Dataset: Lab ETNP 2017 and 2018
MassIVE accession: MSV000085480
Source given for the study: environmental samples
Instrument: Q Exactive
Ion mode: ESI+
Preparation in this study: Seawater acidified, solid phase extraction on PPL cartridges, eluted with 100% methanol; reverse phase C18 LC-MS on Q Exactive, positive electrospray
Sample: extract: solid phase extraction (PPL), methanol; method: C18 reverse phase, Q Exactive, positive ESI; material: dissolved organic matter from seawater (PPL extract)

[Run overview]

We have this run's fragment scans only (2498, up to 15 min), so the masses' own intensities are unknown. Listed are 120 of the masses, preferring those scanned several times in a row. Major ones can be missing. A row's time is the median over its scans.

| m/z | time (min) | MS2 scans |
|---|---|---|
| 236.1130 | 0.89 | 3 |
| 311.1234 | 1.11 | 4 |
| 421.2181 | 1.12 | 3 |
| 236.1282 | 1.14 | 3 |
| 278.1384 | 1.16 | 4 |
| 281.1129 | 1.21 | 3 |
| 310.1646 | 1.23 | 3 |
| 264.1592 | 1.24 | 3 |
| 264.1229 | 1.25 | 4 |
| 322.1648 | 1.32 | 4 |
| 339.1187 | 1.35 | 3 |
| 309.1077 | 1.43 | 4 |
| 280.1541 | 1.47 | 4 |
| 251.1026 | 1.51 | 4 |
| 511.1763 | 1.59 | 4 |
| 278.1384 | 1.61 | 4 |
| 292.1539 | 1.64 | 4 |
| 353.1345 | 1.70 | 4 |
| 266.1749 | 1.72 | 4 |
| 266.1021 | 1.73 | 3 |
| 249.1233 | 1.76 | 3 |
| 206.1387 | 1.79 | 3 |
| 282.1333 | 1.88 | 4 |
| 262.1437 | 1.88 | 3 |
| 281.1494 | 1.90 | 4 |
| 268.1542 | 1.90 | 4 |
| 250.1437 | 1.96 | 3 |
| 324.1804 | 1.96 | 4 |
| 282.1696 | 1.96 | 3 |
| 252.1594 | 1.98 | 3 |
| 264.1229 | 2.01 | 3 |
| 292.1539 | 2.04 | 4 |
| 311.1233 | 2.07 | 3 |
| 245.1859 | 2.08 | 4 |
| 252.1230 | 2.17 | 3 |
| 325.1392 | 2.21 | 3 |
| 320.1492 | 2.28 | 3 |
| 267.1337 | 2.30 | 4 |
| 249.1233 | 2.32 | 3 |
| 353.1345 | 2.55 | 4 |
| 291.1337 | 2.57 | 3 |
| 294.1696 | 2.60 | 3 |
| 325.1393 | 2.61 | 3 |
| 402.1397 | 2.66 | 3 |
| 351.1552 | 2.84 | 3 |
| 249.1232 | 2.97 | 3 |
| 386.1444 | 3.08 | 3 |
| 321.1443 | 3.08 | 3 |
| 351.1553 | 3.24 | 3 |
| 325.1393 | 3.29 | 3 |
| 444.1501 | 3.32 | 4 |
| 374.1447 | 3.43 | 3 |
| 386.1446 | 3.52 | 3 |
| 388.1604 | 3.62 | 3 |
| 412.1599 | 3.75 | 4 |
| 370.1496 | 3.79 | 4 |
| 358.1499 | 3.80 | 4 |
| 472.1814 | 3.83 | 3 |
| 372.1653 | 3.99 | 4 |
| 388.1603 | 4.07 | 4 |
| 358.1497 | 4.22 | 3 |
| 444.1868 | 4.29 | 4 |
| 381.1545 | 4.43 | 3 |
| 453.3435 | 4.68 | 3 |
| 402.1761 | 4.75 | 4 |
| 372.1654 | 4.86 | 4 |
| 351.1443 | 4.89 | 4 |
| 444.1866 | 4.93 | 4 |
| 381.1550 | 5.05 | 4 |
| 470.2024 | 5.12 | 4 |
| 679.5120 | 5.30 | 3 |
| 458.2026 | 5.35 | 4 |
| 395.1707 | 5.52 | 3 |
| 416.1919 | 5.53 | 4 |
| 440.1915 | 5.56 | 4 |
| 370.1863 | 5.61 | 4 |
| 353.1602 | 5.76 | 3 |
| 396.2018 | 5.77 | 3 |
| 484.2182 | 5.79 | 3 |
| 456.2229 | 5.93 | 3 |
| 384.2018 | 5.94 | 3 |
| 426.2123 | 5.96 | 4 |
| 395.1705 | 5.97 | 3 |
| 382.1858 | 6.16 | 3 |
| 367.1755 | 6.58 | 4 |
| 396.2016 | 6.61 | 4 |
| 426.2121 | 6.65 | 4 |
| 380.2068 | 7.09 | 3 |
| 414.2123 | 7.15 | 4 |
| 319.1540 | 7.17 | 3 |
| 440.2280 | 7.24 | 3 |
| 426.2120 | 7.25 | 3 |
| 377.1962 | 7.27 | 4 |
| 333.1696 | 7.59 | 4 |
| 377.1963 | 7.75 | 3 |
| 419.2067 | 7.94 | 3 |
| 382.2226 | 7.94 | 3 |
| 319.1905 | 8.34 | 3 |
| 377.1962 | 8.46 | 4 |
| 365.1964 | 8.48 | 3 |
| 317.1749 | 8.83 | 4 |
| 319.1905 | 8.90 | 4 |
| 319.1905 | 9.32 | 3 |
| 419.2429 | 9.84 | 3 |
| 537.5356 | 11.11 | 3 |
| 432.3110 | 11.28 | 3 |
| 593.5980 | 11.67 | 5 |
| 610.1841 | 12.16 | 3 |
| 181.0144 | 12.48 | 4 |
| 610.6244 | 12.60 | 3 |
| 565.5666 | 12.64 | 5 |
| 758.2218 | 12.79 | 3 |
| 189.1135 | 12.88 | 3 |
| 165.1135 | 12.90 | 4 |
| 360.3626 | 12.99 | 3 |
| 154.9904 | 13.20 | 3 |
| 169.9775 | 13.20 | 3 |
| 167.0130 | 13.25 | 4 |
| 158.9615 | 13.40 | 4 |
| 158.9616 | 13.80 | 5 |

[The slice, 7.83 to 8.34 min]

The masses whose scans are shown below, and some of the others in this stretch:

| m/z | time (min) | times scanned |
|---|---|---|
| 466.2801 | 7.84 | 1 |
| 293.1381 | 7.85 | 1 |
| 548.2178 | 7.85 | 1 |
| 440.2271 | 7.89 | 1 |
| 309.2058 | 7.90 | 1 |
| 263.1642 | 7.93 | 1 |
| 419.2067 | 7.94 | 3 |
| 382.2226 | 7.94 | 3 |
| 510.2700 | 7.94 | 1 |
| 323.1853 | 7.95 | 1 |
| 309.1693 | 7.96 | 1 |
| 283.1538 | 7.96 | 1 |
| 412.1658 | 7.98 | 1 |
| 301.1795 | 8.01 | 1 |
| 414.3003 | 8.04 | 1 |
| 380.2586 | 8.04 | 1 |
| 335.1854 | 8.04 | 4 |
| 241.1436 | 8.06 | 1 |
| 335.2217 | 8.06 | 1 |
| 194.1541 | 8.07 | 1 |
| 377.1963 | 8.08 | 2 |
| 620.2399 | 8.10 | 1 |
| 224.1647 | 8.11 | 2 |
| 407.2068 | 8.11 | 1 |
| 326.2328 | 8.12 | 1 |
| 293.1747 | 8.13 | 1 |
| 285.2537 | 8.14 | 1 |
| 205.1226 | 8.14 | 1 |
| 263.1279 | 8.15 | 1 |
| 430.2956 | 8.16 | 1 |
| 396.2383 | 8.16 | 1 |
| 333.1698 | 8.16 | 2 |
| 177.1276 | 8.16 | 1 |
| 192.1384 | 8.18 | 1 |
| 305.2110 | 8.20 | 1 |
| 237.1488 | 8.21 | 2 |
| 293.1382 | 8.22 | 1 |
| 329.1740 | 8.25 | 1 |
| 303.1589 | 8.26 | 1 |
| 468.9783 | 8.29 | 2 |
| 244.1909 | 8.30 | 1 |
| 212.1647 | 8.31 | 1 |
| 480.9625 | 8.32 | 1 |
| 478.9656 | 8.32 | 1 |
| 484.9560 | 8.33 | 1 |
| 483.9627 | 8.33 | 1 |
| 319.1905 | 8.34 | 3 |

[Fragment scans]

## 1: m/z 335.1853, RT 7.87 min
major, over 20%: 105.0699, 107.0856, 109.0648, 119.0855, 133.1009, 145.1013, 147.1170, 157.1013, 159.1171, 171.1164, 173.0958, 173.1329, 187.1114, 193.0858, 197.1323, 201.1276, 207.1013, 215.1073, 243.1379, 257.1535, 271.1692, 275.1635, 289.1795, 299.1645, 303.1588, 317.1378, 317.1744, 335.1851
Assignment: The ion is C19H27O5+. (p = 1.00).
Peaks: 105.0699 C8H9+; 107.0856 C8H11+; 109.0648 C7H9O+; 119.0855 C9H11+; 147.1170 C11H15+ (loss of C8H12O5); 157.1013 C12H13+ (loss of C7H14O5); 159.1171 C12H15+ (loss of C7H12O5); 171.1164 C13H15+ (loss of C6H12O5); 173.0958 C12H13O+ (loss of C7H14O4); 173.1329 C13H17+ (loss of C6H10O5); 187.1114 C13H15O+ (loss of C6H12O4); 193.0858 C11H13O3+ (loss of C8H14O2); 197.1323 C15H17+ (loss of C4H10O5); 201.1276 C14H17O+ (loss of C5H10O4); 207.1013 C12H15O3+ (loss of C7H12O2); 215.1073 C14H15O2+ (loss of C5H12O3); 243.1379 C16H19O2+ (loss of C3H8O3); 257.1535 C17H21O2+ (loss of C2H6O3); 271.1692 C18H23O2+ (loss of CH2O2 + H2O); 275.1635 C17H23O3+ (loss of C2H4O2); 289.1795 C18H25O3+ (loss of CH2O2); 299.1645 C19H23O3+ (loss of 2 H2O); 303.1588 C18H23O4+ (loss of CH4O); 317.1744 C19H25O4+ (loss of H2O); 335.1851 C19H27O5+ (precursor)

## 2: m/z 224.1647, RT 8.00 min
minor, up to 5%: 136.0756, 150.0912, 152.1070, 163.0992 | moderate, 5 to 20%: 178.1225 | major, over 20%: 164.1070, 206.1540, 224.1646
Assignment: Likely formula C13H21NO2 ([M+H]+, ion C13H22NO2+). (p = 0.86).
Peaks: 150.0912 C9H12NO+ (loss of C4H10O); 152.1070 C9H14NO+ (loss of C4H8O); 164.1070 C10H14NO+ (loss of C3H8O); 178.1225 C11H16NO+ (loss of C2H6O); 206.1540 C13H20NO+ (loss of H2O); 224.1646 C13H22NO2+ (precursor)

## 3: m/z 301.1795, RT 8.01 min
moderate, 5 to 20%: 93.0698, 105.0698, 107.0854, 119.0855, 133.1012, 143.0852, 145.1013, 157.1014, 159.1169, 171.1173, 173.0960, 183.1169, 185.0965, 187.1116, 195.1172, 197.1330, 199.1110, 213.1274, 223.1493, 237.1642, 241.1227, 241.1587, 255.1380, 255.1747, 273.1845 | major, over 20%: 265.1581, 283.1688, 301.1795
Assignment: The ion is C19H25O3+. (p = 0.99).
Peaks: 93.0698 C7H9+; 105.0698 C8H9+ (loss of C11H16O3); 107.0854 C8H11+ (loss of C11H14O3); 119.0855 C9H11+ (loss of C10H14O3); 143.0852 C11H11+ (loss of C8H14O3); 157.1014 C12H13+ (loss of C7H12O3); 159.1169 C12H15+ (loss of C7H10O3); 171.1173 C13H15+ (loss of C6H10O3); 173.0960 C12H13O+ (loss of C7H12O2); 183.1169 C14H15+ (loss of C5H10O3); 185.0965 C13H13O+ (loss of C6H12O2); 187.1116 C13H15O+ (loss of C6H10O2); 195.1172 C15H15+ (loss of C4H10O3); 197.1330 C15H17+ (loss of C4H8O3); 199.1110 C14H15O+ (loss of C5H10O2); 213.1274 C15H17O+ (loss of C4H8O2); 237.1642 C18H21+ (loss of CH2O2 + H2O); 241.1227 C16H17O2+ (loss of C3H8O); 241.1587 C17H21O+ (loss of C2H4O2); 255.1380 C17H19O2+ (loss of C2H6O); 255.1747 C18H23O+ (loss of CH2O2); 265.1581 C19H21O+ (loss of 2 H2O); 273.1845 C18H25O2+ (loss of CO); 283.1688 C19H23O2+ (loss of H2O); 301.1795 C19H25O3+ (precursor)

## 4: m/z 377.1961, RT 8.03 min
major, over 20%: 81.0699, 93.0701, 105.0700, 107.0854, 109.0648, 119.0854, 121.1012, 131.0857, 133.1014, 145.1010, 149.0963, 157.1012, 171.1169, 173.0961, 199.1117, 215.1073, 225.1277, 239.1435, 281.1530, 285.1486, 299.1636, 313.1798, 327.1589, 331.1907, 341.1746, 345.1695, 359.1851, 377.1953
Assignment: Likely formula C21H28O6 ([M+H]+, ion C21H29O6+). (p = 0.87).
Peaks: 81.0699 C6H9+; 93.0701 C7H9+; 105.0700 C8H9+; 107.0854 C8H11+; 109.0648 C7H9O+; 119.0854 C9H11+; 121.1012 C9H13+; 131.0857 C10H11+; 149.0963 C10H13O+; 157.1012 C12H13+; 171.1169 C13H15+; 173.0961 C12H13O+; 199.1117 C14H15O+ (loss of C7H14O5); 215.1073 C14H15O2+ (loss of C7H14O4); 225.1277 C16H17O+ (loss of C5H12O5); 239.1435 C17H19O+ (loss of C4H10O5); 281.1530 C19H21O2+; 285.1486 C18H21O3+ (loss of C3H8O3); 299.1636 C19H23O3+ (loss of C2H6O3); 313.1798 C20H25O3+ (loss of CH2O2 + H2O); 327.1589 C20H23O4+; 331.1907 C20H27O4+ (loss of CH2O2); 341.1746 C21H25O4+ (loss of 2 H2O); 345.1695 C20H25O5+ (loss of CH4O); 359.1851 C21H27O5+ (loss of H2O); 377.1953 C21H29O6+ (precursor)

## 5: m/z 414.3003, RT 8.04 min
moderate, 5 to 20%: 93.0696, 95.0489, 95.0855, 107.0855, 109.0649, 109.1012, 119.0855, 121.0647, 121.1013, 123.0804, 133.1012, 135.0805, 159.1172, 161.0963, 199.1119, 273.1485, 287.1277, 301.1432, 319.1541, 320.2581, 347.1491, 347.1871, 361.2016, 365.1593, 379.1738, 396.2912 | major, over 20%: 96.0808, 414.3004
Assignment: The ion is C26H40NO3+. (p = 0.97).
Peaks: 93.0696 C7H9+; 95.0489 C6H7O+; 95.0855 C7H11+; 96.0808 C6H10N+; 107.0855 C8H11+; 109.0649 C7H9O+; 109.1012 C8H13+; 119.0855 C9H11+; 121.0647 C8H9O+; 121.1013 C9H13+; 123.0804 C8H11O+; 135.0805 C9H11O+; 159.1172 C12H15+; 161.0963 C11H13O+; 199.1119 C14H15O+; 273.1485 C17H21O3+ (loss of C9H19N); 320.2581 C20H34NO2+ (loss of C6H6O); 414.3004 C26H40NO3+ (precursor)

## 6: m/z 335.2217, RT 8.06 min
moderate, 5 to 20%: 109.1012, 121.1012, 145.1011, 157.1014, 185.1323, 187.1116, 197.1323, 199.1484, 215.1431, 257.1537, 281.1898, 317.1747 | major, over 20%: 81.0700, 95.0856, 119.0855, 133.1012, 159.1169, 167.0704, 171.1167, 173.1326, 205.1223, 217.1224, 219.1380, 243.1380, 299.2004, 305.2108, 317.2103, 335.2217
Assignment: The ion is C20H31O4+. (p = 1.00).
Peaks: 81.0700 C6H9+; 95.0856 C7H11+; 109.1012 C8H13+; 119.0855 C9H11+; 121.1012 C9H13+; 157.1014 C12H13+ (loss of C8H18O4); 159.1169 C12H15+ (loss of C8H16O4); 167.0704 C9H11O3+ (loss of C11H20O); 171.1167 C13H15+ (loss of C7H16O4); 173.1326 C13H17+ (loss of C7H14O4); 185.1323 C14H17+ (loss of C6H14O4); 187.1116 C13H15O+ (loss of C7H16O3); 199.1484 C15H19+ (loss of C5H12O4); 205.1223 C13H17O2+ (loss of C7H14O2); 215.1431 C15H19O+ (loss of C5H12O3); 217.1224 C14H17O2+ (loss of C6H14O2); 219.1380 C14H19O2+ (loss of C6H12O2); 257.1537 C17H21O2+; 281.1898 C20H25O+ (loss of 3 H2O); 299.2004 C20H27O2+ (loss of 2 H2O); 305.2108 C19H29O3+ (loss of CH2O); 317.2103 C20H29O3+ (loss of H2O); 335.2217 C20H31O4+ (precursor)

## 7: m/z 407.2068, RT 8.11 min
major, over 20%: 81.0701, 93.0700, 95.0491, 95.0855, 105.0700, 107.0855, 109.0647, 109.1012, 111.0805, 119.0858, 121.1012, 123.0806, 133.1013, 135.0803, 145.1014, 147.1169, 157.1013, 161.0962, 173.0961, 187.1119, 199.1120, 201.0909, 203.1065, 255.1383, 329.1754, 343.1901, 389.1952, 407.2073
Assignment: Likely formula C22H30O7 ([M+H]+, ion C22H31O7+). (p = 0.83). Likely class: Prenol lipids.
Peaks: 81.0701 C6H9+; 93.0700 C7H9+; 95.0491 C6H7O+; 95.0855 C7H11+; 105.0700 C8H9+; 107.0855 C8H11+; 109.0647 C7H9O+; 109.1012 C8H13+; 111.0805 C7H11O+; 119.0858 C9H11+; 121.1012 C9H13+; 123.0806 C8H11O+; 135.0803 C9H11O+; 147.1169 C11H15+; 157.1013 C12H13+; 161.0962 C11H13O+; 173.0961 C12H13O+; 187.1119 C13H15O+; 199.1120 C14H15O+; 201.0909 C13H13O2+; 203.1065 C13H15O2+; 255.1383 C17H19O2+ (loss of C5H12O5); 329.1754 C20H25O4+ (loss of C2H6O3); 343.1901 C21H27O4+ (loss of CH2O2 + H2O); 389.1952 C22H29O6+ (loss of H2O); 407.2073 C22H31O7+ (precursor)

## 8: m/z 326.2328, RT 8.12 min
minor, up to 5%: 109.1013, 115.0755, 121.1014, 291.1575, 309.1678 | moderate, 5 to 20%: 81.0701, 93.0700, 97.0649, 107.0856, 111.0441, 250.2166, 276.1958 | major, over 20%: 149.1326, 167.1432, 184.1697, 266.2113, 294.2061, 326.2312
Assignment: The ion is C18H32NO4+. (p = 1.00).
Peaks: 81.0701 C6H9+; 93.0700 C7H9+; 97.0649 C6H9O+; 107.0856 C8H11+; 111.0441 C6H7O2+; 121.1014 C9H13+; 149.1326 C11H17+ (loss of C7H15NO4); 167.1432 C11H19O+ (loss of C7H13NO3); 184.1697 C11H22NO+ (loss of C7H10O3); 250.2166 C16H28NO+ (loss of C2H4O3); 266.2113 C16H28NO2+ (loss of C2H4O2); 276.1958 C17H26NO2+; 294.2061 C17H28NO3+ (loss of CH4O); 326.2312 C18H32NO4+ (precursor)

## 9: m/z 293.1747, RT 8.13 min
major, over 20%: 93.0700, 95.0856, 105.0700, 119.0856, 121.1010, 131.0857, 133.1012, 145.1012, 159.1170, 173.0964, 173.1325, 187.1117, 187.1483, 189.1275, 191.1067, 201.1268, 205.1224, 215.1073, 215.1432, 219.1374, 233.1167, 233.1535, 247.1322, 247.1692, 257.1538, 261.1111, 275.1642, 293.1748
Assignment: The ion is C17H25O4+. (p = 1.00).
Peaks: 93.0700 C7H9+; 95.0856 C7H11+ (loss of C10H14O4); 105.0700 C8H9+ (loss of C9H16O4); 119.0856 C9H11+ (loss of C8H14O4); 121.1010 C9H13+ (loss of C8H12O4); 131.0857 C10H11+ (loss of C7H14O4); 159.1170 C12H15+ (loss of C5H10O4); 173.0964 C12H13O+ (loss of C5H12O3); 173.1325 C13H17+ (loss of C4H8O4); 187.1117 C13H15O+ (loss of C4H10O3); 187.1483 C14H19+ (loss of C3H6O4); 189.1275 C13H17O+ (loss of C4H8O3); 191.1067 C12H15O2+ (loss of C5H10O2); 201.1268 C14H17O+ (loss of C3H8O3); 205.1224 C13H17O2+ (loss of C4H8O2); 215.1073 C14H15O2+; 215.1432 C15H19O+ (loss of C2H6O3); 219.1374 C14H19O2+ (loss of C3H6O2); 233.1167 C14H17O3+ (loss of C3H8O); 233.1535 C15H21O2+ (loss of C2H4O2); 247.1322 C15H19O3+ (loss of C2H6O); 247.1692 C16H23O2+ (loss of CH2O2); 257.1538 C17H21O2+ (loss of 2 H2O); 275.1642 C17H23O3+ (loss of H2O); 293.1748 C17H25O4+ (precursor)

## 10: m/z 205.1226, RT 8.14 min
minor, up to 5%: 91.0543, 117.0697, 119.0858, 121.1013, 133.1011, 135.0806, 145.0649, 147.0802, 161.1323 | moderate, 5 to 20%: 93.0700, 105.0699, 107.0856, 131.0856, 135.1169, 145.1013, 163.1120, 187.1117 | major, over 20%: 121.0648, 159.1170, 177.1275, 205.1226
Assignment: The ion is C13H17O2+. (p = 1.00).
Peaks: 93.0700 C7H9+ (loss of C6H8O2); 105.0699 C8H9+ (loss of C5H8O2); 107.0856 C8H11+ (loss of C5H6O2); 117.0697 C9H9+ (loss of C4H8O2); 119.0858 C9H11+ (loss of C4H6O2); 121.0648 C8H9O+ (loss of C5H8O); 121.1013 C9H13+ (loss of C4H4O2); 131.0856 C10H11+ (loss of C3H6O2); 135.1169 C10H15+ (loss of C3H2O2); 147.0802 C10H11O+ (loss of C3H6O); 159.1170 C12H15+ (loss of CH2O2); 161.1323 C12H17+ (loss of CO2); 163.1120 C11H15O+ (loss of C2H2O); 177.1275 C12H17O+ (loss of CO); 187.1117 C13H15O+ (loss of H2O); 205.1226 C13H17O2+ (precursor)

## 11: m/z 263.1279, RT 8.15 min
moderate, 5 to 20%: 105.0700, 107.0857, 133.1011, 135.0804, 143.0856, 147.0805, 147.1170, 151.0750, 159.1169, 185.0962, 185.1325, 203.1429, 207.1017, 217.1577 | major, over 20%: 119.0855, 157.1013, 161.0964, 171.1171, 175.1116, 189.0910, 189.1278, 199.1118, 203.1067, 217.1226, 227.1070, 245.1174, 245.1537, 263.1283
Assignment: The ion is C15H19O4+. (p = 1.00).
Peaks: 105.0700 C8H9+ (loss of C7H10O4); 107.0857 C8H11+ (loss of C7H8O4); 119.0855 C9H11+ (loss of C6H8O4); 135.0804 C9H11O+ (loss of C6H8O3); 143.0856 C11H11+ (loss of C4H8O4); 147.0805 C10H11O+ (loss of C5H8O3); 147.1170 C11H15+ (loss of C4H4O4); 151.0750 C9H11O2+ (loss of C6H8O2); 157.1013 C12H13+ (loss of C3H6O4); 159.1169 C12H15+ (loss of C3H4O4); 161.0964 C11H13O+ (loss of C4H6O3); 171.1171 C13H15+ (loss of C2H4O4); 175.1116 C12H15O+ (loss of C3H4O3); 185.0962 C13H13O+ (loss of C2H6O3); 185.1325 C14H17+ (loss of CH2O4); 189.0910 C12H13O2+ (loss of C3H6O2); 189.1278 C13H17O+ (loss of C2H2O3); 199.1118 C14H15O+ (loss of CH2O2 + H2O); 203.1067 C13H15O2+ (loss of C2H4O2); 207.1017 C12H15O3+ (loss of C3H4O); 217.1226 C14H17O2+ (loss of CH2O2); 227.1070 C15H15O2+ (loss of 2 H2O); 245.1174 C15H17O3+ (loss of H2O); 263.1283 C15H19O4+ (precursor)

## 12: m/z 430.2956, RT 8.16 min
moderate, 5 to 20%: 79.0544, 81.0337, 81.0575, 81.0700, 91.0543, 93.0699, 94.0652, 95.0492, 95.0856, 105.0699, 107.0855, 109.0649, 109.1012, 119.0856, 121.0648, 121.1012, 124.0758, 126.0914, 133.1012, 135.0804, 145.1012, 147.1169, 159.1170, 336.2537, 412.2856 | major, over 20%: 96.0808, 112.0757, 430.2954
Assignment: The ion is C26H40NO4+. (p = 1.00).
Peaks: 79.0544 C6H7+; 81.0337 C5H5O+; 81.0700 C6H9+; 91.0543 C7H7+; 93.0699 C7H9+; 94.0652 C6H8N+; 95.0492 C6H7O+; 95.0856 C7H11+; 96.0808 C6H10N+; 105.0699 C8H9+; 107.0855 C8H11+; 109.0649 C7H9O+; 109.1012 C8H13+; 112.0757 C6H10NO+; 119.0856 C9H11+; 121.0648 C8H9O+; 121.1012 C9H13+; 124.0758 C7H10NO+; 126.0914 C7H12NO+; 135.0804 C9H11O+; 147.1169 C11H15+; 159.1170 C12H15+; 336.2537 C20H34NO3+ (loss of C6H6O); 412.2856 C26H38NO3+ (loss of H2O); 430.2954 C26H40NO4+ (precursor)

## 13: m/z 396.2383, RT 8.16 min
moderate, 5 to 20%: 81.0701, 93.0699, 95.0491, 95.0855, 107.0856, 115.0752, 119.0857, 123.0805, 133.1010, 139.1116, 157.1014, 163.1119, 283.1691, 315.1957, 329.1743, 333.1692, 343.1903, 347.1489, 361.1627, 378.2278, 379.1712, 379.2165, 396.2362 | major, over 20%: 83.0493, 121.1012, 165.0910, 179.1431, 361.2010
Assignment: The ion is C21H34NO6+. (p = 1.00).
Peaks: 81.0701 C6H9+; 83.0493 C5H7O+; 93.0699 C7H9+; 95.0491 C6H7O+; 95.0855 C7H11+; 107.0856 C8H11+; 115.0752 C6H11O2+; 119.0857 C9H11+; 121.1012 C9H13+; 123.0805 C8H11O+; 139.1116 C9H15O+; 157.1014 C12H13+; 163.1119 C11H15O+; 165.0910 C10H13O2+; 179.1431 C12H19O+; 283.1691 C19H23O2+; 315.1957 C20H27O3+; 329.1743 C20H25O4+; 333.1692 C19H25O5+; 343.1903 C21H27O4+ (loss of 2 H2O + NH3); 361.2010 C21H29O5+ (loss of H2O + NH3); 378.2278 C21H32NO5+ (loss of H2O); 396.2362 C21H34NO6+ (precursor)

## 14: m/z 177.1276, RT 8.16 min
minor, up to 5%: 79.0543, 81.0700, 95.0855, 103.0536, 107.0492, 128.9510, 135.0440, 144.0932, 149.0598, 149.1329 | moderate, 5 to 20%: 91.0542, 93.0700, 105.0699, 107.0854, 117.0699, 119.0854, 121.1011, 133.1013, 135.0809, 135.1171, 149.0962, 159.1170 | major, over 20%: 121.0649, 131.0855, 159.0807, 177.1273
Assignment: The ion is C12H17O+. (p = 1.00).
Peaks: 91.0542 C7H7+ (loss of C5H10O); 93.0700 C7H9+ (loss of C5H8O); 95.0855 C7H11+ (loss of C5H6O); 105.0699 C8H9+ (loss of C4H8O); 107.0854 C8H11+ (loss of C4H6O); 117.0699 C9H9+ (loss of C3H8O); 119.0854 C9H11+ (loss of C3H6O); 121.0649 C8H9O+ (loss of C4H8); 121.1011 C9H13+ (loss of C3H4O); 131.0855 C10H11+ (loss of C2H6O); 135.0809 C9H11O+ (loss of C3H6); 135.1171 C10H15+ (loss of C2H2O); 149.0962 C10H13O+ (loss of C2H4); 149.1329 C11H17+ (loss of CO); 159.1170 C12H15+ (loss of H2O); 177.1273 C12H17O+ (precursor)

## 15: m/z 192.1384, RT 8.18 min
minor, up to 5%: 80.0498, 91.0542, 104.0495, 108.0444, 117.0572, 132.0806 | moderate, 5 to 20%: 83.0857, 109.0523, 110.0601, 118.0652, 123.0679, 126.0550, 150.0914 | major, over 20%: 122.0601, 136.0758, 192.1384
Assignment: Likely formula C12H17NO ([M+H]+, ion C12H18NO+). (p = 0.88).
Peaks: 80.0498 C5H6N+ (loss of C7H12O); 83.0857 C6H11+ (loss of C6H7NO); 91.0542 C7H7+ (loss of C5H11NO); 104.0495 C7H6N+ (loss of C5H12O); 108.0444 C6H6NO+ (loss of C6H12); 109.0523 C6H7NO+•; 110.0601 C6H8NO+ (loss of C6H10); 118.0652 C8H8N+ (loss of C4H10O); 122.0601 C7H8NO+ (loss of C5H10); 123.0679 C7H9NO+•; 136.0758 C8H10NO+ (loss of C4H8); 150.0914 C9H12NO+ (loss of C3H6); 192.1384 C12H18NO+ (precursor)

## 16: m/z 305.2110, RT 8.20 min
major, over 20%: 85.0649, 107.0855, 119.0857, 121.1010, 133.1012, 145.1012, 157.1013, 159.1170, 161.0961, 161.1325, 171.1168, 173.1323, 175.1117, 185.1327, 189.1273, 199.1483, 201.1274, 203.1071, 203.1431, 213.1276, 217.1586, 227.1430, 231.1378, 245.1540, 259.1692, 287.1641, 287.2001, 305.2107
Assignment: The ion is C19H29O3+. (p = 1.00).
Peaks: 85.0649 C5H9O+; 107.0855 C8H11+ (loss of C11H18O3); 119.0857 C9H11+ (loss of C10H18O3); 121.1010 C9H13+ (loss of C10H16O3); 157.1013 C12H13+ (loss of C7H16O3); 159.1170 C12H15+ (loss of C7H14O3); 161.0961 C11H13O+ (loss of C8H16O2); 161.1325 C12H17+ (loss of C7H12O3); 171.1168 C13H15+ (loss of C6H14O3); 173.1323 C13H17+ (loss of C6H12O3); 175.1117 C12H15O+ (loss of C7H14O2); 185.1327 C14H17+ (loss of C5H12O3); 189.1273 C13H17O+ (loss of C6H12O2); 199.1483 C15H19+ (loss of C4H10O3); 201.1274 C14H17O+ (loss of C5H12O2); 203.1071 C13H15O2+ (loss of C6H14O); 203.1431 C14H19O+ (loss of C5H10O2); 217.1586 C15H21O+ (loss of C4H8O2); 227.1430 C16H19O+; 231.1378 C15H19O2+ (loss of C4H10O); 245.1540 C16H21O2+ (loss of C3H8O); 259.1692 C17H23O2+ (loss of C2H6O); 287.2001 C19H27O2+ (loss of H2O); 305.2107 C19H29O3+ (precursor)

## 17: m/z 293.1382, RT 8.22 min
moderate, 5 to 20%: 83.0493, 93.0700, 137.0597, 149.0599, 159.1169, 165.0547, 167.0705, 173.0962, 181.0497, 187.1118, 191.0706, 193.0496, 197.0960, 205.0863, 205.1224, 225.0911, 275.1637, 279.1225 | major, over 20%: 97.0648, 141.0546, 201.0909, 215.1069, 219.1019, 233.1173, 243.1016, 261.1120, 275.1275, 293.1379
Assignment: The ion is C16H21O5+. (p = 1.00).
Peaks: 83.0493 C5H7O+; 93.0700 C7H9+; 97.0648 C6H9O+ (loss of C10H12O4); 137.0597 C8H9O2+ (loss of C8H12O3); 141.0546 C7H9O3+ (loss of C9H12O2); 149.0599 C9H9O2+ (loss of C7H12O3); 159.1169 C12H15+ (loss of C4H6O5); 165.0547 C9H9O3+ (loss of C7H12O2); 167.0705 C9H11O3+ (loss of C7H10O2); 173.0962 C12H13O+ (loss of C4H8O4); 181.0497 C9H9O4+ (loss of C7H12O); 187.1118 C13H15O+ (loss of C3H6O4); 191.0706 C11H11O3+ (loss of C5H10O2); 193.0496 C10H9O4+ (loss of C6H12O); 197.0960 C14H13O+; 201.0909 C13H13O2+ (loss of C3H8O3); 205.0863 C12H13O3+ (loss of C4H8O2); 205.1224 C13H17O2+ (loss of C3H4O3); 215.1069 C14H15O2+ (loss of C2H6O3); 219.1019 C13H15O3+ (loss of C3H6O2); 225.0911 C15H13O2+; 233.1173 C14H17O3+ (loss of C2H4O2); 243.1016 C15H15O3+; 261.1120 C15H17O4+ (loss of CH4O); 275.1275 C16H19O4+ (loss of H2O); 279.1225 C15H19O5+ (loss of CH2); 293.1379 C16H21O5+ (precursor)

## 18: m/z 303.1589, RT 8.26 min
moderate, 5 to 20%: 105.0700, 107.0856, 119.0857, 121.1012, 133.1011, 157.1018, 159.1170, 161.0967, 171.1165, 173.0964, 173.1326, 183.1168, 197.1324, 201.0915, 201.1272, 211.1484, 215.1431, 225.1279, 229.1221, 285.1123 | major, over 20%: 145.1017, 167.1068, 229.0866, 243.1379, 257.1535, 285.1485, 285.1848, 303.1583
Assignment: The ion is C18H23O4+. (p = 1.00).
Peaks: 105.0700 C8H9+ (loss of C10H14O4); 107.0856 C8H11+ (loss of C10H12O4); 119.0857 C9H11+ (loss of C9H12O4); 121.1012 C9H13+ (loss of C9H10O4); 157.1018 C12H13+ (loss of C6H10O4); 159.1170 C12H15+ (loss of C6H8O4); 161.0967 C11H13O+ (loss of C7H10O3); 167.1068 C10H15O2+ (loss of C8H8O2); 171.1165 C13H15+ (loss of C5H8O4); 173.0964 C12H13O+ (loss of C6H10O3); 173.1326 C13H17+ (loss of C5H6O4); 183.1168 C14H15+ (loss of C4H8O4); 197.1324 C15H17+ (loss of C3H6O4); 201.0915 C13H13O2+ (loss of C5H10O2); 201.1272 C14H17O+ (loss of C4H6O3); 211.1484 C16H19+ (loss of C2H4O4); 215.1431 C15H19O+ (loss of C3H4O3); 225.1279 C16H17O+ (loss of C2H6O3); 229.0866 C14H13O3+ (loss of C4H10O); 229.1221 C15H17O2+ (loss of C3H6O2); 243.1379 C16H19O2+ (loss of C2H4O2); 257.1535 C17H21O2+ (loss of CH2O2); 285.1485 C18H21O3+ (loss of H2O); 303.1583 C18H23O4+ (precursor)

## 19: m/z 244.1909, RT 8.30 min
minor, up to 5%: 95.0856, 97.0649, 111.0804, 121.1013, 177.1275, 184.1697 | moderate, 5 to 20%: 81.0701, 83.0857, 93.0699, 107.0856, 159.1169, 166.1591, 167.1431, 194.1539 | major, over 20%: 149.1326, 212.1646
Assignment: Likely formula C13H25NO3 ([M+H]+, ion C13H26NO3+). (p = 1.00). Likely class: Fatty Acyls.
Peaks: 81.0701 C6H9+ (loss of C7H17NO3); 83.0857 C6H11+ (loss of C7H15NO3); 93.0699 C7H9+; 107.0856 C8H11+; 149.1326 C11H17+; 159.1169 C12H15+; 166.1591 C11H20N+ (loss of C2H6O3); 167.1431 C11H19O+ (loss of C2H7NO2); 177.1275 C12H17O+; 184.1697 C11H22NO+ (loss of C2H4O2); 194.1539 C12H20NO+; 212.1646 C12H22NO2+ (loss of CH4O)

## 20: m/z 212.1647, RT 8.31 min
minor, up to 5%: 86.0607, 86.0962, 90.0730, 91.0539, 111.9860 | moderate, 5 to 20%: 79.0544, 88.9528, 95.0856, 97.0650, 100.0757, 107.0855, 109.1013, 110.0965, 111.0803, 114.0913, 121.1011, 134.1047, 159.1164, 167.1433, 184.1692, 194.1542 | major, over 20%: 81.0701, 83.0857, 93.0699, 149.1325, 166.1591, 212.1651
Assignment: The ion is C12H22NO2+. (p = 1.00).
Peaks: 79.0544 C6H7+ (loss of C6H15NO2); 81.0701 C6H9+ (loss of C6H13NO2); 83.0857 C6H11+ (loss of C6H11NO2); 86.0607 C4H8NO+ (loss of C8H14O); 86.0962 C5H12N+ (loss of C7H10O2); 91.0539 C7H7+; 93.0699 C7H9+ (loss of C5H13NO2); 95.0856 C7H11+ (loss of C5H11NO2); 97.0650 C6H9O+ (loss of C6H13NO); 100.0757 C5H10NO+ (loss of C7H12O); 107.0855 C8H11+ (loss of C4H11NO2); 109.1013 C8H13+ (loss of C4H9NO2); 110.0965 C7H12N+ (loss of C5H10O2); 111.0803 C7H11O+ (loss of C5H11NO); 114.0913 C6H12NO+ (loss of C6H10O); 121.1011 C9H13+ (loss of C3H9NO2); 149.1325 C11H17+ (loss of CH5NO2); 159.1164 C12H15+ (loss of 2 H2O + NH3); 166.1591 C11H20N+ (loss of CH2O2); 167.1433 C11H19O+ (loss of CH3NO); 184.1692 C11H22NO+ (loss of CO); 194.1542 C12H20NO+ (loss of H2O); 212.1651 C12H22NO2+ (precursor)

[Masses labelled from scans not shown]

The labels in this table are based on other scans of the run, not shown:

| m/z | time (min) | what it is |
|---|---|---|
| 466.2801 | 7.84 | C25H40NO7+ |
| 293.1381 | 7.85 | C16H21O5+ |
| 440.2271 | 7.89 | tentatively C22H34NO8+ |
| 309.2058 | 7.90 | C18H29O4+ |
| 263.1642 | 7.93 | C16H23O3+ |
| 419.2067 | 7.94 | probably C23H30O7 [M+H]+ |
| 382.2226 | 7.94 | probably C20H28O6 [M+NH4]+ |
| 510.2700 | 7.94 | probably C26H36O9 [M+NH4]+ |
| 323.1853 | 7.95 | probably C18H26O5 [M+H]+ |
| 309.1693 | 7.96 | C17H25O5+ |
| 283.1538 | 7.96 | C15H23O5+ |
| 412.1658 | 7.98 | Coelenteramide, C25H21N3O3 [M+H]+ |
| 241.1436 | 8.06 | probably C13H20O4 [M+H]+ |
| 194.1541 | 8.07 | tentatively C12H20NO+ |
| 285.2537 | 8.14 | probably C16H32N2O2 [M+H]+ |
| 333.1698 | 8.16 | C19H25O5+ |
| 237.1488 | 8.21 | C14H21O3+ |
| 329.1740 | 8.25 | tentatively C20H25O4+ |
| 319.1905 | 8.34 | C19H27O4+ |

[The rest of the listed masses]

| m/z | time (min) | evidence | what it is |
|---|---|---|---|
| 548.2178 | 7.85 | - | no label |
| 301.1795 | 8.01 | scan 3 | C19H25O3+ |
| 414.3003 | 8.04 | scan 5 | C26H40NO3+ |
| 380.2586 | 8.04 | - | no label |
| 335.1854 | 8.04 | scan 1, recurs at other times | C19H27O5+ (perhaps background, or a peak's tail) |
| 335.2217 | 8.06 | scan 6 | C20H31O4+ |
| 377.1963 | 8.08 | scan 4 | probably C21H28O6 [M+H]+ |
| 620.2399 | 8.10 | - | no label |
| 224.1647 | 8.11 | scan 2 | probably C13H21NO2 [M+H]+ |
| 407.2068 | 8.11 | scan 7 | probably C22H30O7 [M+H]+ |
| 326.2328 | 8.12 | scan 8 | C18H32NO4+ |
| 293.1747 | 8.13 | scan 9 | C17H25O4+ |
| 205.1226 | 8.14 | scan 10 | C13H17O2+ |
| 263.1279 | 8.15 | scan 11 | C15H19O4+ |
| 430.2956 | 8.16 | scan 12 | C26H40NO4+ |
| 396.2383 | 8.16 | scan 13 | C21H34NO6+ |
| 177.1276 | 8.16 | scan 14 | C12H17O+ |
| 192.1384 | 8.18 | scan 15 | probably C12H17NO [M+H]+ |
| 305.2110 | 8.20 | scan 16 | C19H29O3+ |
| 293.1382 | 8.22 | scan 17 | C16H21O5+ |
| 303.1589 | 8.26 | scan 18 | C18H23O4+ |
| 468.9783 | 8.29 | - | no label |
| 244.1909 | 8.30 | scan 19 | probably C13H25NO3 [M+H]+ |
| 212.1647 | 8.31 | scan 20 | C12H22NO2+ |
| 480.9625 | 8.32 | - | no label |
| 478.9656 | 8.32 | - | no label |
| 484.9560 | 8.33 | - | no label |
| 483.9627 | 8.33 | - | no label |